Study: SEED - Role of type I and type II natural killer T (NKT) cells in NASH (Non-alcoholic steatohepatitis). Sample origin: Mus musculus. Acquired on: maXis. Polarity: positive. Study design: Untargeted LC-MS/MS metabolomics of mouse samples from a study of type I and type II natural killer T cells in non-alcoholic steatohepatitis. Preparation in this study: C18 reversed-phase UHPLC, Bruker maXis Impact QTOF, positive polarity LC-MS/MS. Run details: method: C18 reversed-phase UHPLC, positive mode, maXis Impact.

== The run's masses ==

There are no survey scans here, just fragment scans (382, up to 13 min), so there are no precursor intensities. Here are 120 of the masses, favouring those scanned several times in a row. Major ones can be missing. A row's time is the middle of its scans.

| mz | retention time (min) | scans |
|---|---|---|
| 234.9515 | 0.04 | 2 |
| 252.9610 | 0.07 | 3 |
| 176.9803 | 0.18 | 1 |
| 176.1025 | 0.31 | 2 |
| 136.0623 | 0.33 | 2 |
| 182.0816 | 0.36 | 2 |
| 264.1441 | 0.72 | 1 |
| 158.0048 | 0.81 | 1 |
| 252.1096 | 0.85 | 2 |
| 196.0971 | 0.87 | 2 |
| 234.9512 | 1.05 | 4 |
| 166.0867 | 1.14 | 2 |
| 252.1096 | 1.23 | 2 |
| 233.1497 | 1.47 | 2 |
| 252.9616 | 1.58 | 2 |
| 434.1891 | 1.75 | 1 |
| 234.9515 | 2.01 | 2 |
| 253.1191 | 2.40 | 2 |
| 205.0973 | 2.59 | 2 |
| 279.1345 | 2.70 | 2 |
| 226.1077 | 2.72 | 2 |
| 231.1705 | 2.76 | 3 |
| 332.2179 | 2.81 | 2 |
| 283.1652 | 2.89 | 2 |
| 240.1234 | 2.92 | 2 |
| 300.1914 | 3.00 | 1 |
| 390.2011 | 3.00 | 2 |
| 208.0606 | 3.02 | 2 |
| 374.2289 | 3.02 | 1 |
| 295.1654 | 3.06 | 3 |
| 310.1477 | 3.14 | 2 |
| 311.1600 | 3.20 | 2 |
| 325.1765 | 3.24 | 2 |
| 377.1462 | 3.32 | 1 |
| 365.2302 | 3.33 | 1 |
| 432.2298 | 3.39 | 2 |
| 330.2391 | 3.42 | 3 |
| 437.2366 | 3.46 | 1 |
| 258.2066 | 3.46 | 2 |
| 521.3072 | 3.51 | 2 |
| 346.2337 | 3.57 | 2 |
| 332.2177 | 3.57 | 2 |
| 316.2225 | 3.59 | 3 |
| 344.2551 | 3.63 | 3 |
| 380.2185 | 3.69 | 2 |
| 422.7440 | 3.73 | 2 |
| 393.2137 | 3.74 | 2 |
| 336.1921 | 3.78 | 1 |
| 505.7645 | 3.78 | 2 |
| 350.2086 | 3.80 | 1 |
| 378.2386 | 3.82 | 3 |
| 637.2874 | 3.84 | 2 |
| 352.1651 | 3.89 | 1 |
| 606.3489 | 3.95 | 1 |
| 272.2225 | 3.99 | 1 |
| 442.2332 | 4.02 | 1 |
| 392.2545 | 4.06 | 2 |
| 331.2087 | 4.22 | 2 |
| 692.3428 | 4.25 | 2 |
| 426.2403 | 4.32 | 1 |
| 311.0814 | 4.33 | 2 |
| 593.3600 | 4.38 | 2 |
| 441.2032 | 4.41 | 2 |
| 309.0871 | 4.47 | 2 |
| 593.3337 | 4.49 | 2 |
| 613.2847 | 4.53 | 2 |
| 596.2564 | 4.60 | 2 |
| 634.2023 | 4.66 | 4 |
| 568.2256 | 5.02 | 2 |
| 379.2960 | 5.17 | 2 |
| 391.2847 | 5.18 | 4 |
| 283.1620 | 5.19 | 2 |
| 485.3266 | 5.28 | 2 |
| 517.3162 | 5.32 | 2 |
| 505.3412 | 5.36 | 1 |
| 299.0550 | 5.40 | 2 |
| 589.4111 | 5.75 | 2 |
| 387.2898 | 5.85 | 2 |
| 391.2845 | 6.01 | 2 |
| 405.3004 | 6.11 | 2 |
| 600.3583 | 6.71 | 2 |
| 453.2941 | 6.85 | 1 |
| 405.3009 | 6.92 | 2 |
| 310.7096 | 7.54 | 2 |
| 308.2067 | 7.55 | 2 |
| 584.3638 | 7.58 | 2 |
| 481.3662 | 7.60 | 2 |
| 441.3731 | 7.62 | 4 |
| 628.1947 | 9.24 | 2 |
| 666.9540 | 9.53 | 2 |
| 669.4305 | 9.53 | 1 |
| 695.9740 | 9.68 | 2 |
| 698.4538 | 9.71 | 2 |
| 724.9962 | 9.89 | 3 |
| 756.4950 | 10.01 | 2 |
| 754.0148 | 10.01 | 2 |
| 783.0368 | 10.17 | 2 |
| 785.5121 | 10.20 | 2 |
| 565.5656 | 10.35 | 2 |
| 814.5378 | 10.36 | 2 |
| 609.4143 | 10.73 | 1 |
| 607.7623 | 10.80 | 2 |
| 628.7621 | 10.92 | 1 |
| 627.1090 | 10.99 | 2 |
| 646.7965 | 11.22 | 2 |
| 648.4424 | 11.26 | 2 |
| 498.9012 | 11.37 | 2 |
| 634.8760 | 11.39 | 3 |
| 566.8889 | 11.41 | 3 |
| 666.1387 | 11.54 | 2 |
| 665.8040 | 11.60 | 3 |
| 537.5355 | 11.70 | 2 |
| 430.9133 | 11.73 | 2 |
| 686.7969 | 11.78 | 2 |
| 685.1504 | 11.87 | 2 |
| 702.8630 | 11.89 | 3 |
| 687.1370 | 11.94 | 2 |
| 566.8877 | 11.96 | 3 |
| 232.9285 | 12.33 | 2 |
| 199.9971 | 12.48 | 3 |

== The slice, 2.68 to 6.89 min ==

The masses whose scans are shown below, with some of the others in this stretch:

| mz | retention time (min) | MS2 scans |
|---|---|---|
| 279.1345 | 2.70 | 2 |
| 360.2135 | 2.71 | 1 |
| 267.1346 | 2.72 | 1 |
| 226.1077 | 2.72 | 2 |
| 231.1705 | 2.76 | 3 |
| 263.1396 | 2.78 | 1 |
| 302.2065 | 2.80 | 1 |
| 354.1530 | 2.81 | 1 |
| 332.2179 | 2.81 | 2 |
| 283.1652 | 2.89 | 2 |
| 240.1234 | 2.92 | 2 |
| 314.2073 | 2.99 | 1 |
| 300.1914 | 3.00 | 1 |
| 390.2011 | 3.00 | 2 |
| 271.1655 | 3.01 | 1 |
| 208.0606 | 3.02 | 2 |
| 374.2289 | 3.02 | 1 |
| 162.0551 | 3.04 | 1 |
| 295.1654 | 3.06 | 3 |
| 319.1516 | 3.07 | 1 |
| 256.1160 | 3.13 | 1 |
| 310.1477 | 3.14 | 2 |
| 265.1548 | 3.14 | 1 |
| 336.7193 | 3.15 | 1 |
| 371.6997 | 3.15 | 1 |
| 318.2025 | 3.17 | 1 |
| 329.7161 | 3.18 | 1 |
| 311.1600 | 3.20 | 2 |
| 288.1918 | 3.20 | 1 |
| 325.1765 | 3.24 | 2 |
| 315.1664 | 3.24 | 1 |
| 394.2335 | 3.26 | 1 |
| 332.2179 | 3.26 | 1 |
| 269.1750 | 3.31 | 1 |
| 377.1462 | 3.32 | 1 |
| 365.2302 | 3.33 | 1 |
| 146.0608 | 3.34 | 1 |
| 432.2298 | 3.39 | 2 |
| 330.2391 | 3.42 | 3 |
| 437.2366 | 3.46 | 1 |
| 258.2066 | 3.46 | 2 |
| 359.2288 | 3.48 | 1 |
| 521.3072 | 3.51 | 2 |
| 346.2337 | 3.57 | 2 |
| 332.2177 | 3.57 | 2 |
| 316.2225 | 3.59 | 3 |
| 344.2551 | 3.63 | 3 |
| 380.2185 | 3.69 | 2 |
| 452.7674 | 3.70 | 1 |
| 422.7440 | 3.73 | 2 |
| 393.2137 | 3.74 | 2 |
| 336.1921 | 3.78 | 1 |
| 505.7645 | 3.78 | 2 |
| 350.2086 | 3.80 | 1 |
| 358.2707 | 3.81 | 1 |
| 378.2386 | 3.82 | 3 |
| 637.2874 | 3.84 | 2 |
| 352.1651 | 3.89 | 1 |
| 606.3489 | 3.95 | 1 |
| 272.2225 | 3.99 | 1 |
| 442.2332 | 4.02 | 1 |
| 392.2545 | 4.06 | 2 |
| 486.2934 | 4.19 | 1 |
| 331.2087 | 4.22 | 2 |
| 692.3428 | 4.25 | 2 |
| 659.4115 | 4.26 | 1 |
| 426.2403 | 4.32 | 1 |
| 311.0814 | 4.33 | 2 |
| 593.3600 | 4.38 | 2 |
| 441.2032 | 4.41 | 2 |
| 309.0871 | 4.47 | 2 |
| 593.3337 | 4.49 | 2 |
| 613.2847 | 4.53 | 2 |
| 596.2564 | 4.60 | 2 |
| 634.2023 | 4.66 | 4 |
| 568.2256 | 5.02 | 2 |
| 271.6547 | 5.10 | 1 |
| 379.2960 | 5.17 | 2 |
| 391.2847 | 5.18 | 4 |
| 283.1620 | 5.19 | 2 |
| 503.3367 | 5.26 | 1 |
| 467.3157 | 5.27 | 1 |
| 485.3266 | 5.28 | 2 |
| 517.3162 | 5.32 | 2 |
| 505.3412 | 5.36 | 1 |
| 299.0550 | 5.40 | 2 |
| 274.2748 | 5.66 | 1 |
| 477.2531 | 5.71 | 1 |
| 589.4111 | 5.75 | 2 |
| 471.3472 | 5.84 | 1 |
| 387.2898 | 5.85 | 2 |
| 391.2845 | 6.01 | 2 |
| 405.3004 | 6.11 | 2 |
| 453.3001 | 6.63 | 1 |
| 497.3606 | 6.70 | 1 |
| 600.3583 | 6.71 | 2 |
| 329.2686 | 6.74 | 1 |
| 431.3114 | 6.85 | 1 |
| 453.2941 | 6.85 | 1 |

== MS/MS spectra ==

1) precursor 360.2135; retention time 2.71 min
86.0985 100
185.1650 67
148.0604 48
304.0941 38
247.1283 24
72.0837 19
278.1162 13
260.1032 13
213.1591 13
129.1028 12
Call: The ion is C16H30N3O6+.

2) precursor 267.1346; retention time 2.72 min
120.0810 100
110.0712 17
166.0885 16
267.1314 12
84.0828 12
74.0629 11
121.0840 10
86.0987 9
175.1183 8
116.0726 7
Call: Likely H-Thr-Phe-OH, CC(O)C(N)C(=O)NC(Cc1ccccc1)C(=O)O or a close isomer (C13H18N2O4, [M+H]+). Class: Carboxylic acids and derivatives. This scan alone may not settle the call.
Annotated peaks:
  120.0810 = C8H10N+ (loss of C5H9NO4)
Candidates for C13H18N2O4 [M+H]+, with the chance of each:
  H-Thr-Phe-OH, CC(O)C(N)C(=O)NC(Cc1ccccc1)C(=O)O 33%
  none of these 67%

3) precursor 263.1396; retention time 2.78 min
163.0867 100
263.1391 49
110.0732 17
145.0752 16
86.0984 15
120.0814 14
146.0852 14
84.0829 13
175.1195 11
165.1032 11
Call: Ion C14H19N2O3+, likely [M+H]+ of C14H18N2O3; structure open.
Annotated peaks:
  263.1391 = C14H19N2O3+ (precursor)
  165.1032 = C9H13N2O+ (loss of C5H6O2)
  163.0867 = C9H11N2O+ (loss of C5H8O2)
  146.0852 = C9H10N2+•
  120.0814 = C8H10N+ (loss of C6H9NO3)

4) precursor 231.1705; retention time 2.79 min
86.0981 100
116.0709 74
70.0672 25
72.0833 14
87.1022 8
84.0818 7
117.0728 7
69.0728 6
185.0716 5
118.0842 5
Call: The ion is C11H23N2O3+. This scan alone may not settle the call. Much of the strong signal is not assigned to this ion.

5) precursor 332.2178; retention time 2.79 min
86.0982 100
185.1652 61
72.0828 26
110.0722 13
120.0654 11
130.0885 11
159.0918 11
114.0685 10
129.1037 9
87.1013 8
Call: The ion is C15H30N3O5+. This scan alone may not settle the call. Much of the strong signal is not assigned to this ion.

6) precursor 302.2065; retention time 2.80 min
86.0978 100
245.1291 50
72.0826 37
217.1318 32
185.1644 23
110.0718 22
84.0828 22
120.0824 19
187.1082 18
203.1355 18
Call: Ion formula probably C14H28N3O4+. This scan alone may not settle the call.

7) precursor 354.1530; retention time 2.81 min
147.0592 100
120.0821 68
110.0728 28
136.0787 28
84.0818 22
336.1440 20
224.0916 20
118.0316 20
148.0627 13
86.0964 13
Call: Losses from the precursor: H2O to 336.1440. Small ions: 120.0821 C8H10N+, 86.0964 C5H12N+, 84.0818 C5H10N+. Often a marker: 120.0821 (phenylalanine immonium), 84.0818 (lysine or pipecolate immonium); isomers are possible.

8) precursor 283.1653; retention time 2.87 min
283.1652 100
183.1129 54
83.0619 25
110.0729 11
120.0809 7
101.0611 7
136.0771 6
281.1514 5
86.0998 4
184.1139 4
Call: Ion formula probably C14H23N2O4+. This scan alone may not settle the call.
Annotated peaks:
  283.1652 = C14H23N2O4+ (precursor)
  183.1129 = C9H15N2O2+ (loss of C5H8O2)
  136.0771 = C8H10NO+ (loss of C6H13NO3)
  120.0809 = C8H10N+ (loss of C6H13NO4)

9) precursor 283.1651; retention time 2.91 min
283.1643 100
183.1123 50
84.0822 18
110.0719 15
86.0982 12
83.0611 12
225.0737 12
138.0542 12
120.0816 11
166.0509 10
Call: Small ions: 120.0816 C8H10N+, 83.0611 C4H7N2+. Often a marker: 120.0816 (phenylalanine immonium); isomers are possible.

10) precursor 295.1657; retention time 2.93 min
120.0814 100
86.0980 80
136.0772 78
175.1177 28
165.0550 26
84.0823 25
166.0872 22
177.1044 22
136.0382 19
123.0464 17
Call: The ion is C15H23N2O4+. This scan alone may not settle the call.

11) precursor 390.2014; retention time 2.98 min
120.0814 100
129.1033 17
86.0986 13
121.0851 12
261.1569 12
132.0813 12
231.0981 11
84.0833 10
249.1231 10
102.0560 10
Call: Small ions: 132.0813 C9H10N+, 129.1033 C6H13N2O+, 120.0814 C8H10N+, 102.0560 C4H8NO2+. Often a marker: 120.0814 (phenylalanine immonium); isomers are possible.

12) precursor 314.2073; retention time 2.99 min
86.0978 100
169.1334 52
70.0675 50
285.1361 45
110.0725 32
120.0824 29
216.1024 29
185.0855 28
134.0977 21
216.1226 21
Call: The ion is C15H28N3O4+. Another ion of the same compound would help confirm this.

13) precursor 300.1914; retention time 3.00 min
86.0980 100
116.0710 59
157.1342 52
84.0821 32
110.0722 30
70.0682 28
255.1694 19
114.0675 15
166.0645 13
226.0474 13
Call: Ion C14H26N3O4+, likely [M+H]+ of C14H25N3O4; structure open.

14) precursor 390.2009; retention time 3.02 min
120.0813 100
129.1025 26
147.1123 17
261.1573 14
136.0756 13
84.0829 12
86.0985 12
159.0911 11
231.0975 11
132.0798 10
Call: Small ions: 120.0813 C8H10N+. Often a marker: 120.0813 (phenylalanine immonium); isomers are possible.

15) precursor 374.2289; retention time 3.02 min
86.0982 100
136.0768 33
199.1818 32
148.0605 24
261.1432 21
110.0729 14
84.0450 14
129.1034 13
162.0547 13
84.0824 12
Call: The ion is C17H32N3O6+.
Annotated peaks:
  199.1818 = C11H23N2O+ (loss of C6H9NO5)
  162.0547 = C9H8NO2+
  148.0605 = C5H10NO4+
  136.0768 = C8H10NO+
  129.1034 = C6H13N2O+
  84.0450 = C4H6NO+

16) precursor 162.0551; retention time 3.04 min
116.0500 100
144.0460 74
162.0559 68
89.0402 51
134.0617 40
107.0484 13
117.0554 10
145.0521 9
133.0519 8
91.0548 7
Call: The ion is C9H8NO2+. This scan alone may not settle the call.

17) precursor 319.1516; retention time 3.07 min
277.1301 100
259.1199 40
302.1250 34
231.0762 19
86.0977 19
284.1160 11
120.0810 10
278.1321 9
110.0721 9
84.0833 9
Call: Ion formula probably C14H19N6O3+. This scan alone may not settle the call.
Annotated peaks:
  302.1250 = C14H16N5O3+ (loss of NH3)
  284.1160 = C14H14N5O2+ (loss of H2O + NH3)
  277.1301 = C13H17N4O3+ (loss of CH2N2)
  259.1199 = C13H15N4O2+ (loss of CH4N2O)
  120.0810 = C8H10N+ (loss of C6H9N5O3)
  110.0721 = C5H8N3+
  86.0977 = C5H12N+

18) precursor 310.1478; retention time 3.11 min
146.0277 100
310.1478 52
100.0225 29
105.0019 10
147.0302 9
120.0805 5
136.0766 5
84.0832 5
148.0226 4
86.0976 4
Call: Ion C16H24NO3S+, likely [M+H]+ of C16H23NO3S; structure open. This scan alone may not settle the call.
Annotated peaks:
  310.1478 = C16H24NO3S+ (precursor)
  148.0226 = C8H6NS+ (loss of C8H18O3)
  146.0277 = C5H8NO2S+ (loss of C11H16O)
  136.0766 = C8H10NO+ (loss of C8H14O2S)
  120.0805 = C8H10N+ (loss of C8H14O3S)
  100.0225 = C4H6NS+
  86.0976 = C5H12N+
Candidates for C16H23NO3S [M+H]+, with the chance of each:
  CCC(C)(C)c1ccc(OCC2NC(C(=O)O)CS2)cc1 21%
  Cc1ccc(C(C)(C)C)c(OCC2NC(C(=O)O)CS2)c1 4%
  none of these 75%

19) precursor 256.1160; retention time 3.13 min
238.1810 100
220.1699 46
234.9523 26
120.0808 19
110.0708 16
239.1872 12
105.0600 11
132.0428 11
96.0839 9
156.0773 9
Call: Ion formula probably C10H19NNaO5+. Another ion of the same compound would help confirm this.

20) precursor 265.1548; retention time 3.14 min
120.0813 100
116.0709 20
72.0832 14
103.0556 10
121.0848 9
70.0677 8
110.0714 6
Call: [M+H]+ of C14H20N2O3; best candidate, uncertain: 2-(5-aminopentanoylamino)-3-phenylpropanoic acid, NCCCCC(=O)NC(Cc1ccccc1)C(=O)O. Class: Carboxylic acids and derivatives. This scan alone may not settle the call.
Annotated peaks:
  120.0813 = C8H10N+ (loss of C6H11NO3)
  116.0709 = C5H10NO2+ (loss of C9H11NO)
  103.0556 = C8H7+ (loss of C6H14N2O3)
Candidates for C14H20N2O3 [M+H]+, with the chance of each:
  2-(5-aminopentanoylamino)-3-phenylpropanoic acid, NCCCCC(=O)NC(Cc1ccccc1)C(=O)O 69%
  none of these 31%

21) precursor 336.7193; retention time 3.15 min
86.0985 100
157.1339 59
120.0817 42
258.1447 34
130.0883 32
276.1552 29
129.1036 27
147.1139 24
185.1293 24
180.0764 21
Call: Small ions: 129.1036 C6H13N2O+, 120.0817 C8H10N+. Often a marker: 120.0817 (phenylalanine immonium); isomers are possible.

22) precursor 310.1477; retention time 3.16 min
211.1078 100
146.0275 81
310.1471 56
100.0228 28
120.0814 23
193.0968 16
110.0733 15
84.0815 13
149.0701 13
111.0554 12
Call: Ion formula probably C16H24NO3S+. This scan alone may not settle the call.

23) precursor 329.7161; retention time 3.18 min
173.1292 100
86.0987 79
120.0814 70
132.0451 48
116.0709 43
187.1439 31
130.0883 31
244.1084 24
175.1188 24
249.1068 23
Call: Small ions: 120.0814 C8H10N+, 116.0709 C5H10NO2+. Often a marker: 120.0814 (phenylalanine immonium); isomers are possible.

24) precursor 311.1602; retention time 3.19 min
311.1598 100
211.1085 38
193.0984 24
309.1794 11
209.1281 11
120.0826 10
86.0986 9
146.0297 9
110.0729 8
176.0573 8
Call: Ion C15H23N2O5+, likely [M+H]+ of C15H22N2O5; structure open. This scan alone may not settle the call.
Annotated peaks:
  311.1598 = C15H23N2O5+ (precursor)
  211.1085 = C10H15N2O3+ (loss of C5H8O2)
  193.0984 = C10H13N2O2+ (loss of C5H10O3)

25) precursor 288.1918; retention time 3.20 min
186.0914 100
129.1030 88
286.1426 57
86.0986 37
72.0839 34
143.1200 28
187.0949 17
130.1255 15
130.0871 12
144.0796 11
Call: The ion is C13H26N3O4+. This scan alone may not settle the call. Much of the strong signal is not assigned to this ion.

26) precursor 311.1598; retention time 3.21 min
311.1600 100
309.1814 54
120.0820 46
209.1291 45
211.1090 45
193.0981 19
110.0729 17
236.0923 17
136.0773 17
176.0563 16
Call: Ion C15H23N2O5+, likely [M+H]+ of C15H22N2O5; structure open. This scan alone may not settle the call.
Annotated peaks:
  311.1600 = C15H23N2O5+ (precursor)
  236.0923 = C12H14NO4+ (loss of C3H9NO)
  211.1090 = C10H15N2O3+ (loss of C5H8O2)
  209.1291 = C11H17N2O2+ (loss of C4H6O3)
  193.0981 = C10H13N2O2+ (loss of C5H10O3)
  176.0563 = C6H10NO5+ (loss of C9H13N)
  120.0820 = C8H10N+ (loss of C7H13NO5)

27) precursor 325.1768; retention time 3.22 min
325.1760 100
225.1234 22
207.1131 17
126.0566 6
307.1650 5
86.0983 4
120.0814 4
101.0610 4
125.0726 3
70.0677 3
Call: Ion formula probably C16H25N2O5+. This scan alone may not settle the call.
Annotated peaks:
  325.1760 = C16H25N2O5+ (precursor)
  307.1650 = C16H23N2O4+ (loss of H2O)
  225.1234 = C11H17N2O3+ (loss of C5H8O2)
  207.1131 = C11H15N2O2+ (loss of C5H10O3)
  120.0814 = C8H10N+
  101.0610 = C5H9O2+

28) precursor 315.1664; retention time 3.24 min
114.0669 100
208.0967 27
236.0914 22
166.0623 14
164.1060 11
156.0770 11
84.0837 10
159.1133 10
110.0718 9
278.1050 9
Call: Formula candidates: C13H23N4O5+, score 0.73. Top candidate: [M+H]+ of C13H22N4O5. If C13H23N4O5+: assigned product ions: 208.0967 C11H14NO3+, 166.0623 C7H8N3O2+, 159.1133 C7H15N2O2+, 156.0770 C6H10N3O2+, 114.0669 C4H8N3O+, 110.0718 C5H8N3+.

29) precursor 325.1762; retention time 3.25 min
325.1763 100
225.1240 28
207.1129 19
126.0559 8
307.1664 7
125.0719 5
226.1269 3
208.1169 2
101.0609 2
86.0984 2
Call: Ion formula probably C16H25N2O5+. This scan alone may not settle the call.
Annotated peaks:
  325.1763 = C16H25N2O5+ (precursor)
  307.1664 = C16H23N2O4+ (loss of H2O)
  225.1240 = C11H17N2O3+ (loss of C5H8O2)
  207.1129 = C11H15N2O2+ (loss of C5H10O3)
  126.0559 = C6H8NO2+ (loss of C10H17NO3)
  125.0719 = C6H9N2O+
  101.0609 = C5H9O2+

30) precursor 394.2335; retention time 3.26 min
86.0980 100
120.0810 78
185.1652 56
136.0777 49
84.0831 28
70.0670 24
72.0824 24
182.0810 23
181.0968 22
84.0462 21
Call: Ion formula probably C20H32N3O5+. This scan alone may not settle the call.

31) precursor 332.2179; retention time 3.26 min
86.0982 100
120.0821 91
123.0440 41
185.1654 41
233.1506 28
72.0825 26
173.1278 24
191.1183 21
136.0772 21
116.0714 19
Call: Ion C15H30N3O5+, likely [M+H]+ of C15H29N3O5; structure open. This scan alone may not settle the call.
Annotated peaks:
  233.1506 = C10H21N2O4+ (loss of C5H9NO)
  185.1654 = C10H21N2O+ (loss of C5H9NO4)
  136.0772 = C8H10NO+
  123.0440 = C7H7O2+
  120.0821 = C8H10N+
  116.0714 = C5H10NO2+
Candidates for C15H29N3O5 [M+H]+, with the chance of each:
  Val-Thr-Ile, CCC(C)C(NC(=O)C(NC(=O)C(N)C(C)C)C(C)O)C(=O)O 9%
  Thr-Val-Leu, CC(C)CC(NC(=O)C(NC(=O)C(N)C(C)O)C(C)C)C(=O)O 3%
  Val-Thr-Leu, CC(C)CC(NC(=O)C(NC(=O)C(N)C(C)C)C(C)O)C(=O)O 3%
  none of these 85%

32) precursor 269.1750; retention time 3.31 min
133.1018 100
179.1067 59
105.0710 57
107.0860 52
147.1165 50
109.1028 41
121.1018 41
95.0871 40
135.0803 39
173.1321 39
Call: Small ions: 147.1165 C11H15+, 133.1018 C10H13+, 121.1018 C9H13+, 107.0860 C8H11+, 105.0710 C8H9+.

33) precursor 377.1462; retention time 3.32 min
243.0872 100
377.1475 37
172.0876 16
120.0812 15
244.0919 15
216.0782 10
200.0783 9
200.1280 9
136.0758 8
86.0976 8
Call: [M+H]+ of C17H20N4O6, probably Riboflavin, Cc1cc2nc3c(=O)[nH]c(=O)nc-3n(CC(O)C(O)C(O)CO)c2cc1C.
Annotated peaks:
  377.1475 = C17H21N4O6+ (precursor)
  243.0872 = C11H15O6+ (loss of C6H6N4)
  216.0782 = C11H10N3O2+ (loss of C6H11NO4)
  172.0876 = C10H10N3+
  136.0758 = C8H10NO+
  120.0812 = C8H10N+
  86.0976 = C5H12N+
Candidates for C17H20N4O6 [M+H]+, with the chance of each:
  Riboflavin, Cc1cc2nc3c(=O)[nH]c(=O)nc-3n(CC(O)C(O)C(O)CO)c2cc1C 86%
  none of these 14%

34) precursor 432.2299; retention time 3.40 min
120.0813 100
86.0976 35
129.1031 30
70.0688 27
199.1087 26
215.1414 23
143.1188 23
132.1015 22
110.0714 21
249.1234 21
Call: Small ions: 143.1188 C7H15N2O+, 129.1031 C6H13N2O+, 120.0813 C8H10N+, 110.0714 C5H8N3+. Often a marker: 120.0813 (phenylalanine immonium), 110.0714 (histidine immonium); isomers are possible.

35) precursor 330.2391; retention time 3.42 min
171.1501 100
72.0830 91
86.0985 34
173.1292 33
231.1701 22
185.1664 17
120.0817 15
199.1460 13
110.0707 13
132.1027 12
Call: Ion C16H32N3O4+, likely [M+H]+ of C16H31N3O4; structure open. This scan alone may not settle the call.
Annotated peaks:
  231.1701 = C11H23N2O3+ (loss of C5H9NO)
  199.1460 = C10H19N2O2+ (loss of C6H13NO2)
  185.1664 = C10H21N2O+ (loss of C6H11NO3)
  173.1292 = C8H17N2O2+ (loss of C8H15NO2)
  171.1501 = C9H19N2O+ (loss of C7H13NO3)
  132.1027 = C6H14NO2+ (loss of C10H18N2O2)
  120.0817 = C8H10N+

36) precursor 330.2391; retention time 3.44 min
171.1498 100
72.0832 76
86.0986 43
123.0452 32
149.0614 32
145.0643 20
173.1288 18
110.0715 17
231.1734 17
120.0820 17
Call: Ion C16H32N3O4+, likely [M+H]+ of C16H31N3O4; structure open.
Annotated peaks:
  231.1734 = C14H21N3+•
  173.1288 = C8H17N2O2+ (loss of C8H15NO2)
  171.1498 = C9H19N2O+ (loss of C7H13NO3)
  145.0643 = C8H7N3+•
  123.0452 = C7H7O2+
  120.0820 = C8H10N+
  110.0715 = C5H8N3+
Candidates for C16H31N3O4 [M+H]+, with the chance of each:
  Val-Val-Ile, CCC(C)C(NC(=O)C(NC(=O)C(N)C(C)C)C(C)C)C(=O)O 15%
  Val-Val-Leu, CC(C)CC(NC(=O)C(NC(=O)C(N)C(C)C)C(C)C)C(=O)O 7%
  CCC(NC(=O)C(N)CC(C)C)C(=O)NC(C(=O)O)C(C)CC (in silico) 4%
  none of these 74%

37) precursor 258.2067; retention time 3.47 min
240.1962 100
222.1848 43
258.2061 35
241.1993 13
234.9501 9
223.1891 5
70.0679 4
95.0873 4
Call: Ion C14H28NO3+, likely [M+H]+ of C14H27NO3; structure open. This scan alone may not settle the call.
Annotated peaks:
  258.2061 = C14H28NO3+ (precursor)
  240.1962 = C14H26NO2+ (loss of H2O)
Candidates for C14H27NO3 [M+H]+, with the chance of each:
  CC1NC(CCCCCCCC(=O)O)CCC1O 11%
  none of these 89%

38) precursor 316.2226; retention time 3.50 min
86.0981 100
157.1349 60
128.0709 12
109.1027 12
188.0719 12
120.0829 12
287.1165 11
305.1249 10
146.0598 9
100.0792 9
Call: Ion formula probably C15H30N3O4+. Much of the strong signal is not assigned to this ion.

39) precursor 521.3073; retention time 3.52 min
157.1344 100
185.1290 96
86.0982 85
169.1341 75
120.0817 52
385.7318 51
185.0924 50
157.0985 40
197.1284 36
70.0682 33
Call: Small ions: 157.1344 C8H17N2O+, 120.0817 C8H10N+. Often a marker: 120.0817 (phenylalanine immonium); isomers are possible.

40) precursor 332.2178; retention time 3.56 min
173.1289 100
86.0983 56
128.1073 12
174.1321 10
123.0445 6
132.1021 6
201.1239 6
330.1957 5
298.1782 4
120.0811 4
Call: Ion C15H30N3O5+, likely [M+H]+ of C15H29N3O5; structure open. Class: Carboxylic acids and derivatives.
Annotated peaks:
  298.1782 = C14H24N3O4+
  201.1239 = C9H17N2O3+ (loss of C6H13NO2)
  173.1289 = C8H17N2O2+ (loss of C7H13NO3)
  132.1021 = C6H14NO2+
  128.1073 = C7H14NO+
  123.0445 = C7H7O2+
  120.0811 = C8H10N+
Candidates for C15H29N3O5 [M+H]+, with the chance of each:
  Ser-Ile-Ile, CCC(C)C(NC(=O)C(NC(=O)C(N)CO)C(C)CC)C(=O)O 16%
  Ser-Ile-Leu, CCC(C)C(NC(=O)C(N)CO)C(=O)NC(CC(C)C)C(=O)O 10%
  Ser-Leu-Leu, CC(C)CC(NC(=O)C(CC(C)C)NC(=O)C(N)CO)C(=O)O 4%
  Ser-Leu-Ile, CCC(C)C(NC(=O)C(CC(C)C)NC(=O)C(N)CO)C(=O)O 4%
  none of these 66%

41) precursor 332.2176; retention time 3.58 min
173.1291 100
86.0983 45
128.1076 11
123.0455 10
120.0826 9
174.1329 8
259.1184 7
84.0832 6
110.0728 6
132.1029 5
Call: Ion C15H30N3O5+, likely [M+H]+ of C15H29N3O5; structure open. This scan alone may not settle the call.
Annotated peaks:
  173.1291 = C8H17N2O2+ (loss of C7H13NO3)
  132.1029 = C6H14NO2+
  128.1076 = C7H14NO+
  123.0455 = C7H7O2+

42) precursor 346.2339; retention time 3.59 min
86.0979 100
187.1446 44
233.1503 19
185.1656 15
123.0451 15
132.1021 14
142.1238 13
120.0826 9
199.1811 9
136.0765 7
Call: The ion is C16H32N3O5+.
Annotated peaks:
  233.1503 = C10H21N2O4+ (loss of C6H11NO)
  199.1811 = C11H23N2O+ (loss of C5H9NO4)
  187.1446 = C9H19N2O2+ (loss of C7H13NO3)
  185.1656 = C10H21N2O+ (loss of C6H11NO4)
  142.1238 = C8H16NO+
  136.0765 = C8H10NO+
  132.1021 = C6H14NO2+
  123.0451 = C7H7O2+

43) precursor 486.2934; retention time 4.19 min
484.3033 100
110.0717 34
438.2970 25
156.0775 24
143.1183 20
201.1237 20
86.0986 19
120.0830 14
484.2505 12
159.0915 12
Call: Small ions: 159.0915 C10H11N2+, 110.0717 C5H8N3+. Often a marker: 110.0717 (histidine immonium); isomers are possible.

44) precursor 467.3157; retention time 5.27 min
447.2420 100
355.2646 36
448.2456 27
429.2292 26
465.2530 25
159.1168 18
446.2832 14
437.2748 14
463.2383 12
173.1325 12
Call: The ion is C30H43O4+. Another ion of the same compound would help confirm this. Much of the strong signal is not assigned to this ion.

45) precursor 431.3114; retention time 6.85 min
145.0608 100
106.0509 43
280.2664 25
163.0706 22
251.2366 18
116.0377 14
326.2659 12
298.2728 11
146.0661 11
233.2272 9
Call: Ion C22H43N2O6+, likely [M+H]+ of C22H42N2O6; structure open. This scan alone may not settle the call.
Annotated peaks:
  251.2366 = C17H31O+ (loss of C5H12N2O5)
  233.2272 = C17H29+ (loss of C5H14N2O6)
  145.0608 = C5H9N2O3+
  116.0377 = C7H4N2+•
  106.0509 = C3H8NO3+
Candidates for C22H42N2O6 [M+H]+, with the chance of each:
  N-3-hydroxy-13-methyl-hexadecanoyl glycyl-serine, CC(C)CCCCCCCCCCCC(O)CC(=O)NCC(=O)NC(CO)C(=O)O 24%
  CCCC(C)CCCCCCCCCC(O)CC(=O)NCC(=O)NC(CO)C(=O)O 3%
  none of these 73%

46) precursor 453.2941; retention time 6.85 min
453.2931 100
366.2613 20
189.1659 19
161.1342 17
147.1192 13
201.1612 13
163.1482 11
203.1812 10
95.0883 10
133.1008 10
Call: Comes out with scan 45, and the two masses fit one molecule, C22H42N2O6, as [M+H]+ there and [M+Na]+ here. Tentatively N-3-hydroxy-13-methyl-hexadecanoyl glycyl-serine, CC(C)CCCCCCCCCCCC(O)CC(=O)NCC(=O)NC(CO)C(=O)O or a related isomer (C22H42N2O6, [M+Na]+). Class: Carboxylic acids and derivatives. Another ion of the same compound would help confirm this.
Annotated peaks:
  453.2931 = C22H42N2NaO6+ (precursor)
  366.2613 = C19H37NNaO4+ (loss of C3H5NO2)
  203.1812 = C15H23+
  163.1482 = C12H19+
  133.1008 = C10H13+

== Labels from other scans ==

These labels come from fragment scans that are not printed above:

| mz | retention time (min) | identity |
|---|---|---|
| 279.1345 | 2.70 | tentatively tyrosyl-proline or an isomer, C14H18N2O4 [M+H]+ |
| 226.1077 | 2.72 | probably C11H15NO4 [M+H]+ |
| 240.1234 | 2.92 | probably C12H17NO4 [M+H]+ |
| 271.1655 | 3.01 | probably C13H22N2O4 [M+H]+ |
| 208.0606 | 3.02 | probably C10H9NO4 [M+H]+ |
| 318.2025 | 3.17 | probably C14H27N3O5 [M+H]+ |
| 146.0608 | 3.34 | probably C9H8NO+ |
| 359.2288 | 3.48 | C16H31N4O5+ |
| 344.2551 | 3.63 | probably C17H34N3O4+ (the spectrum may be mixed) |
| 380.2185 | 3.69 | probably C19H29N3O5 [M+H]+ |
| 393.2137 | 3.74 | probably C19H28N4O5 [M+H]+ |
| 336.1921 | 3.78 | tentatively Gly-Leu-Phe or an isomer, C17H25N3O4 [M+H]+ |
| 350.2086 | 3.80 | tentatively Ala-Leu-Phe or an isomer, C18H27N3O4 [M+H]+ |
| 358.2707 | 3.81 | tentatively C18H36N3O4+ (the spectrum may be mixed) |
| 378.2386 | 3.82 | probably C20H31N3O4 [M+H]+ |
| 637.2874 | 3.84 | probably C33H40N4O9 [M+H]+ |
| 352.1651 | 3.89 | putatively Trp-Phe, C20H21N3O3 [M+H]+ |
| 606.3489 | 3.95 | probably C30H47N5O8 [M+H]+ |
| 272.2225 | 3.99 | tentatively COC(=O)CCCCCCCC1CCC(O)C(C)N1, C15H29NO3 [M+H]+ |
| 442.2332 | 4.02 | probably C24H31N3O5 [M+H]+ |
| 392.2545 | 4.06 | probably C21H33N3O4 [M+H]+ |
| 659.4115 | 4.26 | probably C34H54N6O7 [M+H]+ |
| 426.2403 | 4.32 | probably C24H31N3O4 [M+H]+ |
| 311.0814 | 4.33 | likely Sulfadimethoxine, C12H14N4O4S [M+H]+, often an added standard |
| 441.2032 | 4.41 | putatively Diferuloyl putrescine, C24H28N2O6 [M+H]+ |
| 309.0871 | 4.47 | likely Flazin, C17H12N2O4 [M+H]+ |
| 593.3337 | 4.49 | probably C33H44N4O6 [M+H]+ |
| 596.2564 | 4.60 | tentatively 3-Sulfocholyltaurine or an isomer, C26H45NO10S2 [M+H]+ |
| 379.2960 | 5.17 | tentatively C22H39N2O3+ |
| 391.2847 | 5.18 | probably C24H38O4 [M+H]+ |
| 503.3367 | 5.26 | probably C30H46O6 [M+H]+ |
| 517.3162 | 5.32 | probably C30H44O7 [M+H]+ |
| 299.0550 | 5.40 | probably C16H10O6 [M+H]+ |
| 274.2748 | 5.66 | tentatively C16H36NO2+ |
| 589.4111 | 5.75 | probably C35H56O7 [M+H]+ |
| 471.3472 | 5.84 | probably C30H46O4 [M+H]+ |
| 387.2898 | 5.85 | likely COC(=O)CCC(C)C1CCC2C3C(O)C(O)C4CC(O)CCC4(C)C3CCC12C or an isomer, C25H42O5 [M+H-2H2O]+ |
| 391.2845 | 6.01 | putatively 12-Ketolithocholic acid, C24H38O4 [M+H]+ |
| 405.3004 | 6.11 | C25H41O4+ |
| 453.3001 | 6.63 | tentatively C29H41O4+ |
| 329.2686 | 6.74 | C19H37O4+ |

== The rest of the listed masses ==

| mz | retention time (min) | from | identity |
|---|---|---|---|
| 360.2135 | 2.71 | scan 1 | probably C16H30N3O6+ |
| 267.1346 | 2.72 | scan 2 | likely H-Thr-Phe-OH or an isomer, C13H18N2O4 [M+H]+ |
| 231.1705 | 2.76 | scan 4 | probably C11H23N2O3+ (the spectrum may be mixed) |
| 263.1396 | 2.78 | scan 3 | probably C14H18N2O3 [M+H]+ |
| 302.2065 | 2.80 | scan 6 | tentatively C14H28N3O4+ |
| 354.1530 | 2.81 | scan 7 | unlabelled |
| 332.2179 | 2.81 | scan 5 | probably C15H30N3O5+ (the spectrum may be mixed) |
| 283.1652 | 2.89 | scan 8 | tentatively C14H23N2O4+ |
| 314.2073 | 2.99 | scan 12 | probably C15H28N3O4+ |
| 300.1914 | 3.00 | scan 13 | probably C14H25N3O4 [M+H]+ |
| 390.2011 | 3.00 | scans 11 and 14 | unlabelled |
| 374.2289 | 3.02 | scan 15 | C17H32N3O6+ |
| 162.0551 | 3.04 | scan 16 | probably C9H8NO2+ |
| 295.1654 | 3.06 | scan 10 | probably C15H23N2O4+ |
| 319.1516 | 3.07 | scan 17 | tentatively C14H19N6O3+ |
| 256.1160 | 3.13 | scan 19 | tentatively C10H19NNaO5+ |
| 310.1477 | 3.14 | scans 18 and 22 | probably C16H23NO3S [M+H]+ |
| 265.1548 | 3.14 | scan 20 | tentatively 2-(5-aminopentanoylamino)-3-phenylpropanoic acid, C14H20N2O3 [M+H]+ |
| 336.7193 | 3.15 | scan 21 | unlabelled |
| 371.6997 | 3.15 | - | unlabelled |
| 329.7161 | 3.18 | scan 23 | unlabelled |
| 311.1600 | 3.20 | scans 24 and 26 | probably C15H22N2O5 [M+H]+ |
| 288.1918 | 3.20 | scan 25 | probably C13H26N3O4+ (the spectrum may be mixed) |
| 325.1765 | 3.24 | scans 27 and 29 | tentatively C16H25N2O5+ |
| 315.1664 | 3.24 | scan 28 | unlabelled |
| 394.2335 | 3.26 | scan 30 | tentatively C20H32N3O5+ |
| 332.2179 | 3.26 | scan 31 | probably C15H29N3O5 [M+H]+ |
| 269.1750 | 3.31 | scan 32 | unlabelled |
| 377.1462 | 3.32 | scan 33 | likely Riboflavin, C17H20N4O6 [M+H]+ |
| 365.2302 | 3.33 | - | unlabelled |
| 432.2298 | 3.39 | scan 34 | unlabelled |
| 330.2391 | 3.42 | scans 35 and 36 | probably C16H31N3O4 [M+H]+ |
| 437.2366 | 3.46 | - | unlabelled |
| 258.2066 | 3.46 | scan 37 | probably C14H27NO3 [M+H]+ |
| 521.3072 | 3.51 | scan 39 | unlabelled |
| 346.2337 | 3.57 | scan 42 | C16H32N3O5+ |
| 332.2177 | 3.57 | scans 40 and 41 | probably C15H29N3O5 [M+H]+ |
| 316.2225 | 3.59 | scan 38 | tentatively C15H30N3O4+ (the spectrum may be mixed) |
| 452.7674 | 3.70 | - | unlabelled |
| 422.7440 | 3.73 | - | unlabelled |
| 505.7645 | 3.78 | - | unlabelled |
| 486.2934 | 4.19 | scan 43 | unlabelled |
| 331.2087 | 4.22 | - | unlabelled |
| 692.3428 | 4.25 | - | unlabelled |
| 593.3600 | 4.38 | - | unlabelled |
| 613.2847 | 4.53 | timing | probably [M+NH4]+ of the molecule that gives 596.2564 (tentatively 3-Sulfocholyltaurine or an isomer) |
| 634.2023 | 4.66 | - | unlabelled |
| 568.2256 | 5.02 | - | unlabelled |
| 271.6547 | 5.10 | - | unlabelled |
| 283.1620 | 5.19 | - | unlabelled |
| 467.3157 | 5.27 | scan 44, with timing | probably [M+H-2H2O]+ of the molecule that gives 503.3367 (C30H46O6) |
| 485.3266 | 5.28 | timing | probably [M+H-H2O]+ of the molecule that gives 503.3367 (C30H46O6) |
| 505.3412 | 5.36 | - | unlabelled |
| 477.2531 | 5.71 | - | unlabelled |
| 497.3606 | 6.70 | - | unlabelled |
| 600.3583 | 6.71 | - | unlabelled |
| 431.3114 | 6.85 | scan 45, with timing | probably [M+H]+ of the molecule that gives 453.2941 (C22H42N2O6) |
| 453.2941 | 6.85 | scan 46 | tentatively N-3-hydroxy-13-methyl-hexadecanoyl glycyl-serine or an isomer, C22H42N2O6 [M+Na]+ |

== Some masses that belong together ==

- At 4.60 min, 2 masses probably come from one molecule, tentatively 3-Sulfocholyltaurine or an isomer (C26H45NO10S2): 596.2564 [M+H]+ and 613.2847 [M+NH4]+.
- At 5.26 min, 3 masses probably come from one molecule, C30H46O6: 503.3367 [M+H]+, 485.3266 [M+H-H2O]+ and 467.3157 [M+H-2H2O]+.
- At 6.85 min, 2 masses probably come from one molecule, tentatively N-3-hydroxy-13-methyl-hexadecanoyl glycyl-serine or an isomer (C22H42N2O6): 453.2941 [M+Na]+ and 431.3114 [M+H]+.